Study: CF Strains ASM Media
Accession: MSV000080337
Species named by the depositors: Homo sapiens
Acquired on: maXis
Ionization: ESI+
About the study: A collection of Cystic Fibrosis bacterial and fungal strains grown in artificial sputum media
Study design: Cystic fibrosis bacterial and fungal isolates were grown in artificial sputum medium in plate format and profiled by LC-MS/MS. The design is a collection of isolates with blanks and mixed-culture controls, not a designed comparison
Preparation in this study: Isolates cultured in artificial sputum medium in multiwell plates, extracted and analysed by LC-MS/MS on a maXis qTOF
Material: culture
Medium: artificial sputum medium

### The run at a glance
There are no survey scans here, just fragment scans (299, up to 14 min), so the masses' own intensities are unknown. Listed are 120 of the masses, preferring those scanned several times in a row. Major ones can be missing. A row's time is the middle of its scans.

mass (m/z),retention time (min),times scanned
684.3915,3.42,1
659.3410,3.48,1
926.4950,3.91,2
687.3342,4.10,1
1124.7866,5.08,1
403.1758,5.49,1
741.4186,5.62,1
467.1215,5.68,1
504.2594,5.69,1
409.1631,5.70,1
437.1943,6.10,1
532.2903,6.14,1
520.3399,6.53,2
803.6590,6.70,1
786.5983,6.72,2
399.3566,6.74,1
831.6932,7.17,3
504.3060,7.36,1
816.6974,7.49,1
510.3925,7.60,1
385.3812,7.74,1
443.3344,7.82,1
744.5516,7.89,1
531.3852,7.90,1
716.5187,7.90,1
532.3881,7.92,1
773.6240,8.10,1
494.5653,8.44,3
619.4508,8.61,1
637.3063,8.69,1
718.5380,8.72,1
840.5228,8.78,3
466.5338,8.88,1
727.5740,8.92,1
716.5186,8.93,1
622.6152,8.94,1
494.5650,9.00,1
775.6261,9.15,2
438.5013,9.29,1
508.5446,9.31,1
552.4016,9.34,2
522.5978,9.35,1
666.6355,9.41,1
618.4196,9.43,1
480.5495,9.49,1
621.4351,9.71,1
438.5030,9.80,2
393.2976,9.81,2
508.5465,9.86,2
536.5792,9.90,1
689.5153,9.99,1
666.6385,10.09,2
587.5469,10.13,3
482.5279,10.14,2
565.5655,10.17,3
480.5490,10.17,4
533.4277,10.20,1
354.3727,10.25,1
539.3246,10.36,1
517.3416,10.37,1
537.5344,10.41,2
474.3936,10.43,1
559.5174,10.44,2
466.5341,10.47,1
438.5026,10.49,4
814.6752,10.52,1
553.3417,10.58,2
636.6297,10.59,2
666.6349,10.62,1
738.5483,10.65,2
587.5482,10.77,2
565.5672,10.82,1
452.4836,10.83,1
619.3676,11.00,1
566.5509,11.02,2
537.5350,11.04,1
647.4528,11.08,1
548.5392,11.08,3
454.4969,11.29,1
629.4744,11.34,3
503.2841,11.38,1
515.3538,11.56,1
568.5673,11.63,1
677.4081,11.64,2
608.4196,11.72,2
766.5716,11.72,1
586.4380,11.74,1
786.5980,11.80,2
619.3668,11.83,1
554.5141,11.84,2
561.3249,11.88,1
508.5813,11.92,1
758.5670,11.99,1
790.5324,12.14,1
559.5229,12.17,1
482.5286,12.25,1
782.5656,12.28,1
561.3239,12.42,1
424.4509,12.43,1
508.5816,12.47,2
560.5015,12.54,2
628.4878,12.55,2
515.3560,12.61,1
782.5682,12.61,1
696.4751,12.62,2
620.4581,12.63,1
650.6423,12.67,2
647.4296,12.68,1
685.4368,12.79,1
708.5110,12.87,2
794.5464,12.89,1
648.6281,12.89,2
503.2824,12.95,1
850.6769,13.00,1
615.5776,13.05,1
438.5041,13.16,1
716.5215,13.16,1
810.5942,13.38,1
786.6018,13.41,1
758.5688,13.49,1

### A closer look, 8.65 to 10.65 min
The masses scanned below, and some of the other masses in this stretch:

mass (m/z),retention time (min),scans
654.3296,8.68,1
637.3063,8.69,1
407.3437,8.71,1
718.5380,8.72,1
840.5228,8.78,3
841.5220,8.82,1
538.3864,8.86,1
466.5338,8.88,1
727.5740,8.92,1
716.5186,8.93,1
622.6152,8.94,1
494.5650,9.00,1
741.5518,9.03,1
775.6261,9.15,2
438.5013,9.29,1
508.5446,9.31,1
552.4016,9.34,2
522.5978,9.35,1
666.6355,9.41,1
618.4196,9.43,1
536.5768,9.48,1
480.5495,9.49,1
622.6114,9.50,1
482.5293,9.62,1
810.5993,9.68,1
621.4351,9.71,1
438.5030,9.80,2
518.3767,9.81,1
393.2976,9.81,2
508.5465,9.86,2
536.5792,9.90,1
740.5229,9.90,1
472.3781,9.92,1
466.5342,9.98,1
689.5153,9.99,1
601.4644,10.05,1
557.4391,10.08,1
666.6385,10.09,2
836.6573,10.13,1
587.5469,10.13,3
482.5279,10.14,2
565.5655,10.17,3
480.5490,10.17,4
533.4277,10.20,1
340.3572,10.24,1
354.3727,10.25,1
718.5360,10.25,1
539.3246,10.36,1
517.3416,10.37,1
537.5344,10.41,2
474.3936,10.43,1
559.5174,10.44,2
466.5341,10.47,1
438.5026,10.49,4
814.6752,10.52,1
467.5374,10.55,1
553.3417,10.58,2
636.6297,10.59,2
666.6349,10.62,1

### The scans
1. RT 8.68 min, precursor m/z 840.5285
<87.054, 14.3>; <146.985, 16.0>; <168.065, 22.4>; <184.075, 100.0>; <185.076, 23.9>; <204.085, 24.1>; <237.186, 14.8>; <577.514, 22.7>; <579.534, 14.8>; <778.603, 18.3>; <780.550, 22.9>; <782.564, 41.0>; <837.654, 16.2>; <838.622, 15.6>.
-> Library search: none. Formula: undetermined. Fragments with one fitting formula: 87.054 C3H7N2O+.

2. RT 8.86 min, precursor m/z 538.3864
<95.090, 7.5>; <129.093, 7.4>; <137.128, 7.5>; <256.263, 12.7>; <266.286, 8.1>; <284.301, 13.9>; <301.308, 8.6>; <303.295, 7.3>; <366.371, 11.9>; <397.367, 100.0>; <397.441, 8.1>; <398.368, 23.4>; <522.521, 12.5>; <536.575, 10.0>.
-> Ion formula probably C27H57NO7P+. (p = 0.84). Likely class: Glycerophospholipids.
Fragment ions:
  256.263 = C16H34NO+
  266.286 = C18H36N+
  301.308 = C19H41O2+
  366.371 = C24H48NO+ loss of C3H9O6P
  397.367 = C25H49O3+ loss of C2H8NO4P

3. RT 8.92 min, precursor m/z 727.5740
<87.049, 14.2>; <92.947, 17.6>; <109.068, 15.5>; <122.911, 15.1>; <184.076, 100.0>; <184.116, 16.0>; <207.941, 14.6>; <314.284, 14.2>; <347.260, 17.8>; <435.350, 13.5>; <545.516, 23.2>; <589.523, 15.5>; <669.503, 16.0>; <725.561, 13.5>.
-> Ion formula probably C41H80N2O6P+. (p = 0.67). Likely class: Sphingolipids.
Fragment ions:
  184.076 = C12H10NO+
  314.284 = C22H36N+

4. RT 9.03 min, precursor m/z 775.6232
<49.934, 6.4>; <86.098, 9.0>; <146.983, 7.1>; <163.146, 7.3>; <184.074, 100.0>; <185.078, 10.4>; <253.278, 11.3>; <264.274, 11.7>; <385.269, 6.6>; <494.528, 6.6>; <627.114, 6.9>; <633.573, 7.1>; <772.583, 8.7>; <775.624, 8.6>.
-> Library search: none. Formula: undetermined. Fragments with one fitting formula: 86.098 C5H12N+.

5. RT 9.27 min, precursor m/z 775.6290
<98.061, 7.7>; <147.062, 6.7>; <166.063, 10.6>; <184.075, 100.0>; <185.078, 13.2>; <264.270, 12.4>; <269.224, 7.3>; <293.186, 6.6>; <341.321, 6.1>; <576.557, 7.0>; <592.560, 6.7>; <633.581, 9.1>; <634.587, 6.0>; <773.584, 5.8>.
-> Ion formula probably C43H88N2O7P+.
Fragment ions:
  98.061 = C5H8NO+
  166.063 = C5H13NO3P+
  264.270 = C18H34N+
  341.321 = C25H41+
  634.587 = C37H81NO4P+ loss of C6H7NO3

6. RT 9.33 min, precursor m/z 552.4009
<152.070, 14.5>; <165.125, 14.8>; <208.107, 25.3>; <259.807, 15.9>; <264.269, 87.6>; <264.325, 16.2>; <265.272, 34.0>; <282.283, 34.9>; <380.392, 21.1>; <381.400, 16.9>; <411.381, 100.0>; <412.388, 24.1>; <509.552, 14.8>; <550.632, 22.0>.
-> Ion formula probably C28H59NO7P+.

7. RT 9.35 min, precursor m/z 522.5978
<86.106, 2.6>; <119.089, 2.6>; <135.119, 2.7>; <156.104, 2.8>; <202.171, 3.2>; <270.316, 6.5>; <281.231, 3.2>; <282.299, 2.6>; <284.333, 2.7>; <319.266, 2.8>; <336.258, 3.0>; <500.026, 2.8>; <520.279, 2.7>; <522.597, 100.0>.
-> Ion formula probably C36H76N+.

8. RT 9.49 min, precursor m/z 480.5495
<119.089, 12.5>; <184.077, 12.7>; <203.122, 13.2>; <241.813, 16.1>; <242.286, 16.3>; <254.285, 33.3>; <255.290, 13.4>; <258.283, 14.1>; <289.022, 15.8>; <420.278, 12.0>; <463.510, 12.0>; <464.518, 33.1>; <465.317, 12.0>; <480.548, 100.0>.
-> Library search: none. Candidate ion formulas, none certain: C33H70N+ 0.16.

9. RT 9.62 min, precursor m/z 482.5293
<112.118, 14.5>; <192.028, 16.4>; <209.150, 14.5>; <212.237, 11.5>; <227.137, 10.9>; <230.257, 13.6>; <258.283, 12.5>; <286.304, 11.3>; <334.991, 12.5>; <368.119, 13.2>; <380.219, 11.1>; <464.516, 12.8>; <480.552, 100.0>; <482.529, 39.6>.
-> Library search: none. Formula: undetermined. Losses from the precursor: H2O to 464.516.

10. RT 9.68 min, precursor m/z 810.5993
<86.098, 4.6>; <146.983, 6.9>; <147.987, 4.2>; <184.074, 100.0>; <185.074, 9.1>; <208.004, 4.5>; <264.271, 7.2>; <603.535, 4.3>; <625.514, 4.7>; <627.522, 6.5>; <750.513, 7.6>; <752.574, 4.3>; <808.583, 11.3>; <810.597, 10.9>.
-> Ion C46H85NO8P+, likely [M+H]+ of C46H84NO8P; structure open. (p = 0.92). Likely class: Glycerophospholipids.
Fragment ions:
  86.098 = C5H12N+
  146.983 = C4H4O4P+
  603.535 = C39H71O4+
  810.597 = precursor

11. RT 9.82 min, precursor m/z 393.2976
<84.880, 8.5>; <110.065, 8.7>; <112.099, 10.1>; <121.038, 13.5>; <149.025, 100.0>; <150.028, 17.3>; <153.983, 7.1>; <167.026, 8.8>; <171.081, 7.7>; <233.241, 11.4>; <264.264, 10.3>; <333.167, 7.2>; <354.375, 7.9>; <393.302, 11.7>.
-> Ion formula probably C22H42NaO4+. A better scan would help confirm this. Much of the strong signal is not assigned to this ion.

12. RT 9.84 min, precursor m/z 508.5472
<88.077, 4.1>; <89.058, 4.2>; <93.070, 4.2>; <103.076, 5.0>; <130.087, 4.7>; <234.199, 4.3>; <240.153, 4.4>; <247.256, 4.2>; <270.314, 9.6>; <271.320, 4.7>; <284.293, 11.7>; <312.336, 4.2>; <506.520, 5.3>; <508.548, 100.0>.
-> Ion formula probably C34H70NO+. A better scan would help confirm this.

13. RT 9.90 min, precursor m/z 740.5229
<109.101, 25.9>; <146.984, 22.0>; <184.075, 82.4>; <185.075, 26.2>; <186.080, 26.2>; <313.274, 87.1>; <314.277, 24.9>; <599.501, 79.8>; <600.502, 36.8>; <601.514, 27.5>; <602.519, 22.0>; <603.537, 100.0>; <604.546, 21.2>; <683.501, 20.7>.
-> Ion formula probably C41H75NO8P+. (p = 0.89). Likely class: Glycerophospholipids.
Fragment ions:
  109.101 = C8H13+
  146.984 = C4H4O4P+
  313.274 = C19H37O3+
  599.501 = C39H67O4+ loss of C2H8NO4P
  600.502 = C38H66NO4+ loss of C3H9O4P
  603.537 = C39H71O4+ loss of C2H4NO4P
  683.501 = C39H72O7P+ loss of C2H3NO

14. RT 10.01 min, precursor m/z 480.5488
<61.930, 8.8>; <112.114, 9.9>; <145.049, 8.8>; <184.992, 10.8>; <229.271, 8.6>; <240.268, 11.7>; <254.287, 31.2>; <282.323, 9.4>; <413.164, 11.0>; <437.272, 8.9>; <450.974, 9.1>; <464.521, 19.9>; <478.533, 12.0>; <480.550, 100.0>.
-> Ion formula probably C33H70N+. A better scan would help confirm this.

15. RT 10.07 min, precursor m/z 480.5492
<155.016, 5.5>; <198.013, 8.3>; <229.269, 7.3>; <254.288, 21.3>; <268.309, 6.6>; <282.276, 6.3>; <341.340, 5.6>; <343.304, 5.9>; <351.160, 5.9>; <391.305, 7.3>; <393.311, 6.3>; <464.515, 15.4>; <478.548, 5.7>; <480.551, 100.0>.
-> Ion formula probably C33H70N+. A better scan would help confirm this.

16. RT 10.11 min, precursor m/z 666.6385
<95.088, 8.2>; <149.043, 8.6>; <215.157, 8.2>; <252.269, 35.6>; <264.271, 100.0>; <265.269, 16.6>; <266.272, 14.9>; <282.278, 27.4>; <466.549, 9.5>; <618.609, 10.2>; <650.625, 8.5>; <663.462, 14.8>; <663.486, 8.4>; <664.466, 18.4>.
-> The ion is C42H84NO4+.

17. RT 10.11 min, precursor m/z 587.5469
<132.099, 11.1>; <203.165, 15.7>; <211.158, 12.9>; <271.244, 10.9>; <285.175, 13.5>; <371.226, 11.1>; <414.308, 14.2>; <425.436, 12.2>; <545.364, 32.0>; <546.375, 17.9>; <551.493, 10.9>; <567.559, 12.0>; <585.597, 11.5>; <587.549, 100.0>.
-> Ion formula probably C36H72N2NaO2+. This ion alone may not settle the call.

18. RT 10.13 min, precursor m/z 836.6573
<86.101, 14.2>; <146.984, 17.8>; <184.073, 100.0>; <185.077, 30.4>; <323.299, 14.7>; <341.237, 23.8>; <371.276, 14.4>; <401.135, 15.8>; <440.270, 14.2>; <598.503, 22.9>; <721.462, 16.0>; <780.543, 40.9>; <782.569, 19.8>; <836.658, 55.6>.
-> Ion formula probably C49H91NO7P+. A better scan would help confirm this.

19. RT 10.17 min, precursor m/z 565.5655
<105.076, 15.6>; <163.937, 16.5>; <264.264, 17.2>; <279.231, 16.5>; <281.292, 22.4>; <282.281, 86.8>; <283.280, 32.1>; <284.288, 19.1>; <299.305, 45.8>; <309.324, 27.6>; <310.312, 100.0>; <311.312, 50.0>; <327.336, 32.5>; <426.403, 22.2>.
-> Ion formula probably C36H73N2O2+. Much of the strong signal is not assigned to this ion.

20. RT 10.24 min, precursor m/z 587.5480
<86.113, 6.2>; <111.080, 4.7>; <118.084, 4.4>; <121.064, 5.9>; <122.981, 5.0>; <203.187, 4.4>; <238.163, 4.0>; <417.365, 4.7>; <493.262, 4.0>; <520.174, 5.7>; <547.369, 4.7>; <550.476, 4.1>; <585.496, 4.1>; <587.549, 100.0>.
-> Ion formula probably C36H72N2NaO2+. This ion alone may not settle the call.

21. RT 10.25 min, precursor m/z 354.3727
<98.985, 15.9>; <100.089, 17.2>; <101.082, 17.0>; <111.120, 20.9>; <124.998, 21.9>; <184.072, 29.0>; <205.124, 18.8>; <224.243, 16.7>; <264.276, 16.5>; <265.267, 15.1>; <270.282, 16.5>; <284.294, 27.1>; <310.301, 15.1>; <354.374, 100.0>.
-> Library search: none. Formula: undetermined.

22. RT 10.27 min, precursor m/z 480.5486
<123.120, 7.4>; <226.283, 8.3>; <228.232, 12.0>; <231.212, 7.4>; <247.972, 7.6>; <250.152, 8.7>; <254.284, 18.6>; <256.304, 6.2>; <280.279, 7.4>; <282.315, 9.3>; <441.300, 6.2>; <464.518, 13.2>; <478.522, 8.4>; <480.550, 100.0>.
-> Ion formula probably C33H70N+. A better scan would help confirm this.

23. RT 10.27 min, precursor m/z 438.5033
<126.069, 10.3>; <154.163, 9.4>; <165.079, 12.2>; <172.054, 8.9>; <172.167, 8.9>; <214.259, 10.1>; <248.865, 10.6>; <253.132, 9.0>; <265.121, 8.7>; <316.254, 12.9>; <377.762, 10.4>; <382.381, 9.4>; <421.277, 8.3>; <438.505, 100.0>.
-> Ion formula probably C30H64N+. A better scan would help confirm this.

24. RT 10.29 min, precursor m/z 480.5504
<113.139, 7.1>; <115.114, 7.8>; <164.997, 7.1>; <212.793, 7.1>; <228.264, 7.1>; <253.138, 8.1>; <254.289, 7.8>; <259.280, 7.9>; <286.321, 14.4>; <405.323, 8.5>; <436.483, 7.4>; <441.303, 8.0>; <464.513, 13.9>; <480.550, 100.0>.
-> Ion formula probably C33H70N+. A better scan would help confirm this.

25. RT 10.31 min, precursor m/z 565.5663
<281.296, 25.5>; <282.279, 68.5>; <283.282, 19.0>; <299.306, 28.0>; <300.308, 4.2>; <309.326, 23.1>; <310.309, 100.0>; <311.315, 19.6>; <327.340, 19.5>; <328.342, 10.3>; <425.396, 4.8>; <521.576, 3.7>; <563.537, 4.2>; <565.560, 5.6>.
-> [M+H]+ of C36H72N2O2; probably N-[2-(hexadecanoylamino)ethyl]octadecanamide, CCCCCCCCCCCCCCCCCC(=O)NCCNC(=O)CCCCCCCCCCCCCCC or a near isomer. (p = 0.72).
Fragment ions:
  281.296 = C18H37N2+
  282.279 = C18H36NO+
  299.306 = C18H39N2O+
  309.326 = C20H41N2+
  310.309 = C20H40NO+
  327.340 = C20H43N2O+

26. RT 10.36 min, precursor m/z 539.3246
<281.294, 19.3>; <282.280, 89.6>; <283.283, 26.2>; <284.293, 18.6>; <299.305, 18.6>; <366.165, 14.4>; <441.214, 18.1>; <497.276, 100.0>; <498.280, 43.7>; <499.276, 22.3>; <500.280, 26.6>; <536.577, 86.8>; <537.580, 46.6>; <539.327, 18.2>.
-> Ion formula probably C31H49NaO4P+. This ion alone may not settle the call. Much of the strong signal is not assigned to this ion.

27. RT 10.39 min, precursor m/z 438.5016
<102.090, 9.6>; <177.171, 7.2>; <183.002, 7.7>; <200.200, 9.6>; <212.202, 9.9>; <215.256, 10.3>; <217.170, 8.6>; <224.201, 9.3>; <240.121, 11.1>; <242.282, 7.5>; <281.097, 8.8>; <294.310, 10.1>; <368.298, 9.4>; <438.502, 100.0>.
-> Ion formula probably C30H64N+. A better scan would help confirm this.

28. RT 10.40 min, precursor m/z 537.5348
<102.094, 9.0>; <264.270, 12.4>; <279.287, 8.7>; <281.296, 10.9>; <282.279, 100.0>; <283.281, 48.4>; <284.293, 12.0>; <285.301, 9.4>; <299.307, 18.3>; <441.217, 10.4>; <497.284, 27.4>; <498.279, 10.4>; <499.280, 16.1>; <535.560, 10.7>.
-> Ion formula probably C34H69N2O2+. (p = 0.61). Likely class: Fatty Acyls.
Ranked candidates for C34H68N2O2 [M+H]+:
  N-[2-(hexadecanoylamino)ethyl]hexadecanamide, CCCCCCCCCCCCCCCC(=O)NCCNC(=O)CCCCCCCCCCCCCCC: 29%
  something else: 71%
Fragment ions:
  264.270 = C18H34N+
  281.296 = C18H37N2+
  282.279 = C18H36NO+
  284.293 = C18H38NO+
  299.307 = C18H39N2O+

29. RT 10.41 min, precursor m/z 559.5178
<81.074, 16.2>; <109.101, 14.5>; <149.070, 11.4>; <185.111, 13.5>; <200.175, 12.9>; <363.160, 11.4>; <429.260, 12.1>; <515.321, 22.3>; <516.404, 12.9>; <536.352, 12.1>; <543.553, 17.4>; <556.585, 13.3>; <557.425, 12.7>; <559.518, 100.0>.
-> The ion is C34H68N2NaO2+. This ion alone may not settle the call.

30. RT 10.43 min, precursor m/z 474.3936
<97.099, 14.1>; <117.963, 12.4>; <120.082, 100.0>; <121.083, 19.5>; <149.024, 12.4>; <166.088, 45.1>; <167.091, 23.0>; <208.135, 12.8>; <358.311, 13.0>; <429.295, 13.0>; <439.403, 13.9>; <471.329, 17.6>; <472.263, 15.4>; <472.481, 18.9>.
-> Ion C30H52NO3+, likely [M+H]+ of C30H51NO3; structure open. Much of the strong signal is not assigned to this ion.

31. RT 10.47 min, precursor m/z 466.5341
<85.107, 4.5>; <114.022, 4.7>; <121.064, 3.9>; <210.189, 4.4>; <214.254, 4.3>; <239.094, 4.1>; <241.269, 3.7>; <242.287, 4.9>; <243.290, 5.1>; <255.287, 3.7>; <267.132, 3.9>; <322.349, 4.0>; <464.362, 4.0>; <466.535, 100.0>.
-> Ion formula probably C32H68N+.

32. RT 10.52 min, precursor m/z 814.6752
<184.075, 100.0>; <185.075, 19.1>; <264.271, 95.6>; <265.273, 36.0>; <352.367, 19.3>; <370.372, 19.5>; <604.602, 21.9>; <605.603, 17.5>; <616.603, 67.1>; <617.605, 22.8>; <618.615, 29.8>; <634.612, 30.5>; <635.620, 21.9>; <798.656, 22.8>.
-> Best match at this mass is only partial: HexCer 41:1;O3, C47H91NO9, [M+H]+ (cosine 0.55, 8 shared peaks). Formula: undetermined. Losses from the precursor: C6H12O6 to 634.612.

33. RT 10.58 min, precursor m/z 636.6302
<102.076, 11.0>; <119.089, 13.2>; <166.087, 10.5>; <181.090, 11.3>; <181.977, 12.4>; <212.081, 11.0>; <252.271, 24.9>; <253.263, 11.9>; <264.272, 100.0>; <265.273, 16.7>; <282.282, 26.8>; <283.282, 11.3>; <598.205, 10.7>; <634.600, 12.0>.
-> The ion is C41H82NO3+. Much of the strong signal is not assigned to this ion.

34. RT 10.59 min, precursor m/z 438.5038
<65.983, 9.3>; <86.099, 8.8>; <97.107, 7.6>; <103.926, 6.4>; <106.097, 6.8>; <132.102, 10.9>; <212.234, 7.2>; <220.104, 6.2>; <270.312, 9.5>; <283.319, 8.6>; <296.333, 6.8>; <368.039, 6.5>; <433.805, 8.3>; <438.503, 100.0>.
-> Ion formula probably C30H64N+.

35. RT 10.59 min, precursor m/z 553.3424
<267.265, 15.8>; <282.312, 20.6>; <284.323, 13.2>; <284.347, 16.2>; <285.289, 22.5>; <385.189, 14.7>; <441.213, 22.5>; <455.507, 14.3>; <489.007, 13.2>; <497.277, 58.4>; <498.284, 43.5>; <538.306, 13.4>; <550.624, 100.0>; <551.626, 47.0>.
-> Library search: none. Formula: undetermined. Losses from the precursor: C4H8 to 497.277.

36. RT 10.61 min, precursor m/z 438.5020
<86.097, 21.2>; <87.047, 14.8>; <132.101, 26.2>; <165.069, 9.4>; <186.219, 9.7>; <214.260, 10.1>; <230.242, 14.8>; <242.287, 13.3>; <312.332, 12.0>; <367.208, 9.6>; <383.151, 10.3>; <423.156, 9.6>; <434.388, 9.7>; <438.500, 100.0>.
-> Ion formula probably C30H64N+. A better scan would help confirm this.

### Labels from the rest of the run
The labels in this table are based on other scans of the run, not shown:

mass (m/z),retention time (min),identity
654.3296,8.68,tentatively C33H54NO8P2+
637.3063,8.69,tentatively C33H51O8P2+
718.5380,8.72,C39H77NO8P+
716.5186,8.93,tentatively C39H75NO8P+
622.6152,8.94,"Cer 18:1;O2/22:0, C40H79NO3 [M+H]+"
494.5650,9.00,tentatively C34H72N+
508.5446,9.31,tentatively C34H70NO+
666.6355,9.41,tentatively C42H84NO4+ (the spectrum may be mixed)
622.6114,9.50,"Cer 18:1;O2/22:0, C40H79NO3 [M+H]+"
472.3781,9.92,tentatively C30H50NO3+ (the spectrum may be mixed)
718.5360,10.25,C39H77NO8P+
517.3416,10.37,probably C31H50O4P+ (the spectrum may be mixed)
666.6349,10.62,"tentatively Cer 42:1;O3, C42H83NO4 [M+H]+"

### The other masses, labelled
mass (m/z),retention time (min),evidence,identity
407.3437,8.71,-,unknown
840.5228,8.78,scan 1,unknown
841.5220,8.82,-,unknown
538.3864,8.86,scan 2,tentatively C27H57NO7P+
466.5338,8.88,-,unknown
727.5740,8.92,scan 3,tentatively C41H80N2O6P+
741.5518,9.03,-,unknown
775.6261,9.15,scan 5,tentatively C43H88N2O7P+
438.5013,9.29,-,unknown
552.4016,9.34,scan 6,tentatively C28H59NO7P+
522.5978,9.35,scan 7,tentatively C36H76N+
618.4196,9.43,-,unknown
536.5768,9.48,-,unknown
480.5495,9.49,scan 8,unknown
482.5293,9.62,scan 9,unknown
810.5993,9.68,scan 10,probably C46H84NO8P [M+H]+
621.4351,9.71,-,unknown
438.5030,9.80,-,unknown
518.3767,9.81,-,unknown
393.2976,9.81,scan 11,tentatively C22H42NaO4+ (the spectrum may be mixed)
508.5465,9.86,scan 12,tentatively C34H70NO+
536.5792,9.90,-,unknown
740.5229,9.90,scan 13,tentatively C41H75NO8P+
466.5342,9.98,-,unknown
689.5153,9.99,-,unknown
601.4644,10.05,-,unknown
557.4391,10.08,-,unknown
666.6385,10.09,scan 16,probably C42H84NO4+
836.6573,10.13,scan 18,tentatively C49H91NO7P+
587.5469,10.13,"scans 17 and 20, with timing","probably [M+Na]+ of the molecule that gives 565.5655 (likely N-[2-(hexadecanoylamino)ethyl]octadecanamide or an isomer), usually a lab contaminant"
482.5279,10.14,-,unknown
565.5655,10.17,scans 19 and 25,"likely N-[2-(hexadecanoylamino)ethyl]octadecanamide or an isomer, C36H72N2O2 [M+H]+, usually a lab contaminant"
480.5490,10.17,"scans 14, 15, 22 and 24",tentatively C33H70N+
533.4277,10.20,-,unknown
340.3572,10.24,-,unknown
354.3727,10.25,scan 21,unknown
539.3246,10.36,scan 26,tentatively C31H49NaO4P+ (the spectrum may be mixed)
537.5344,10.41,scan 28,tentatively C34H69N2O2+
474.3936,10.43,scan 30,probably C30H51NO3 [M+H]+ (the spectrum may be mixed)
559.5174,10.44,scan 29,probably C34H68N2NaO2+
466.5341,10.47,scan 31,tentatively C32H68N+
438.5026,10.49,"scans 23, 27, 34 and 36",tentatively C30H64N+
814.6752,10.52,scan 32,unknown
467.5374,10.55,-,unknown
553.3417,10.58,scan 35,unknown
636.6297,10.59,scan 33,probably C41H82NO3+ (the spectrum may be mixed)

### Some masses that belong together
- At 10.17 min, 2 masses probably come from one molecule, likely N-[2-(hexadecanoylamino)ethyl]octadecanamide or an isomer (C36H72N2O2), usually a lab contaminant: 565.5655 [M+H]+ and 587.5469 [M+Na]+.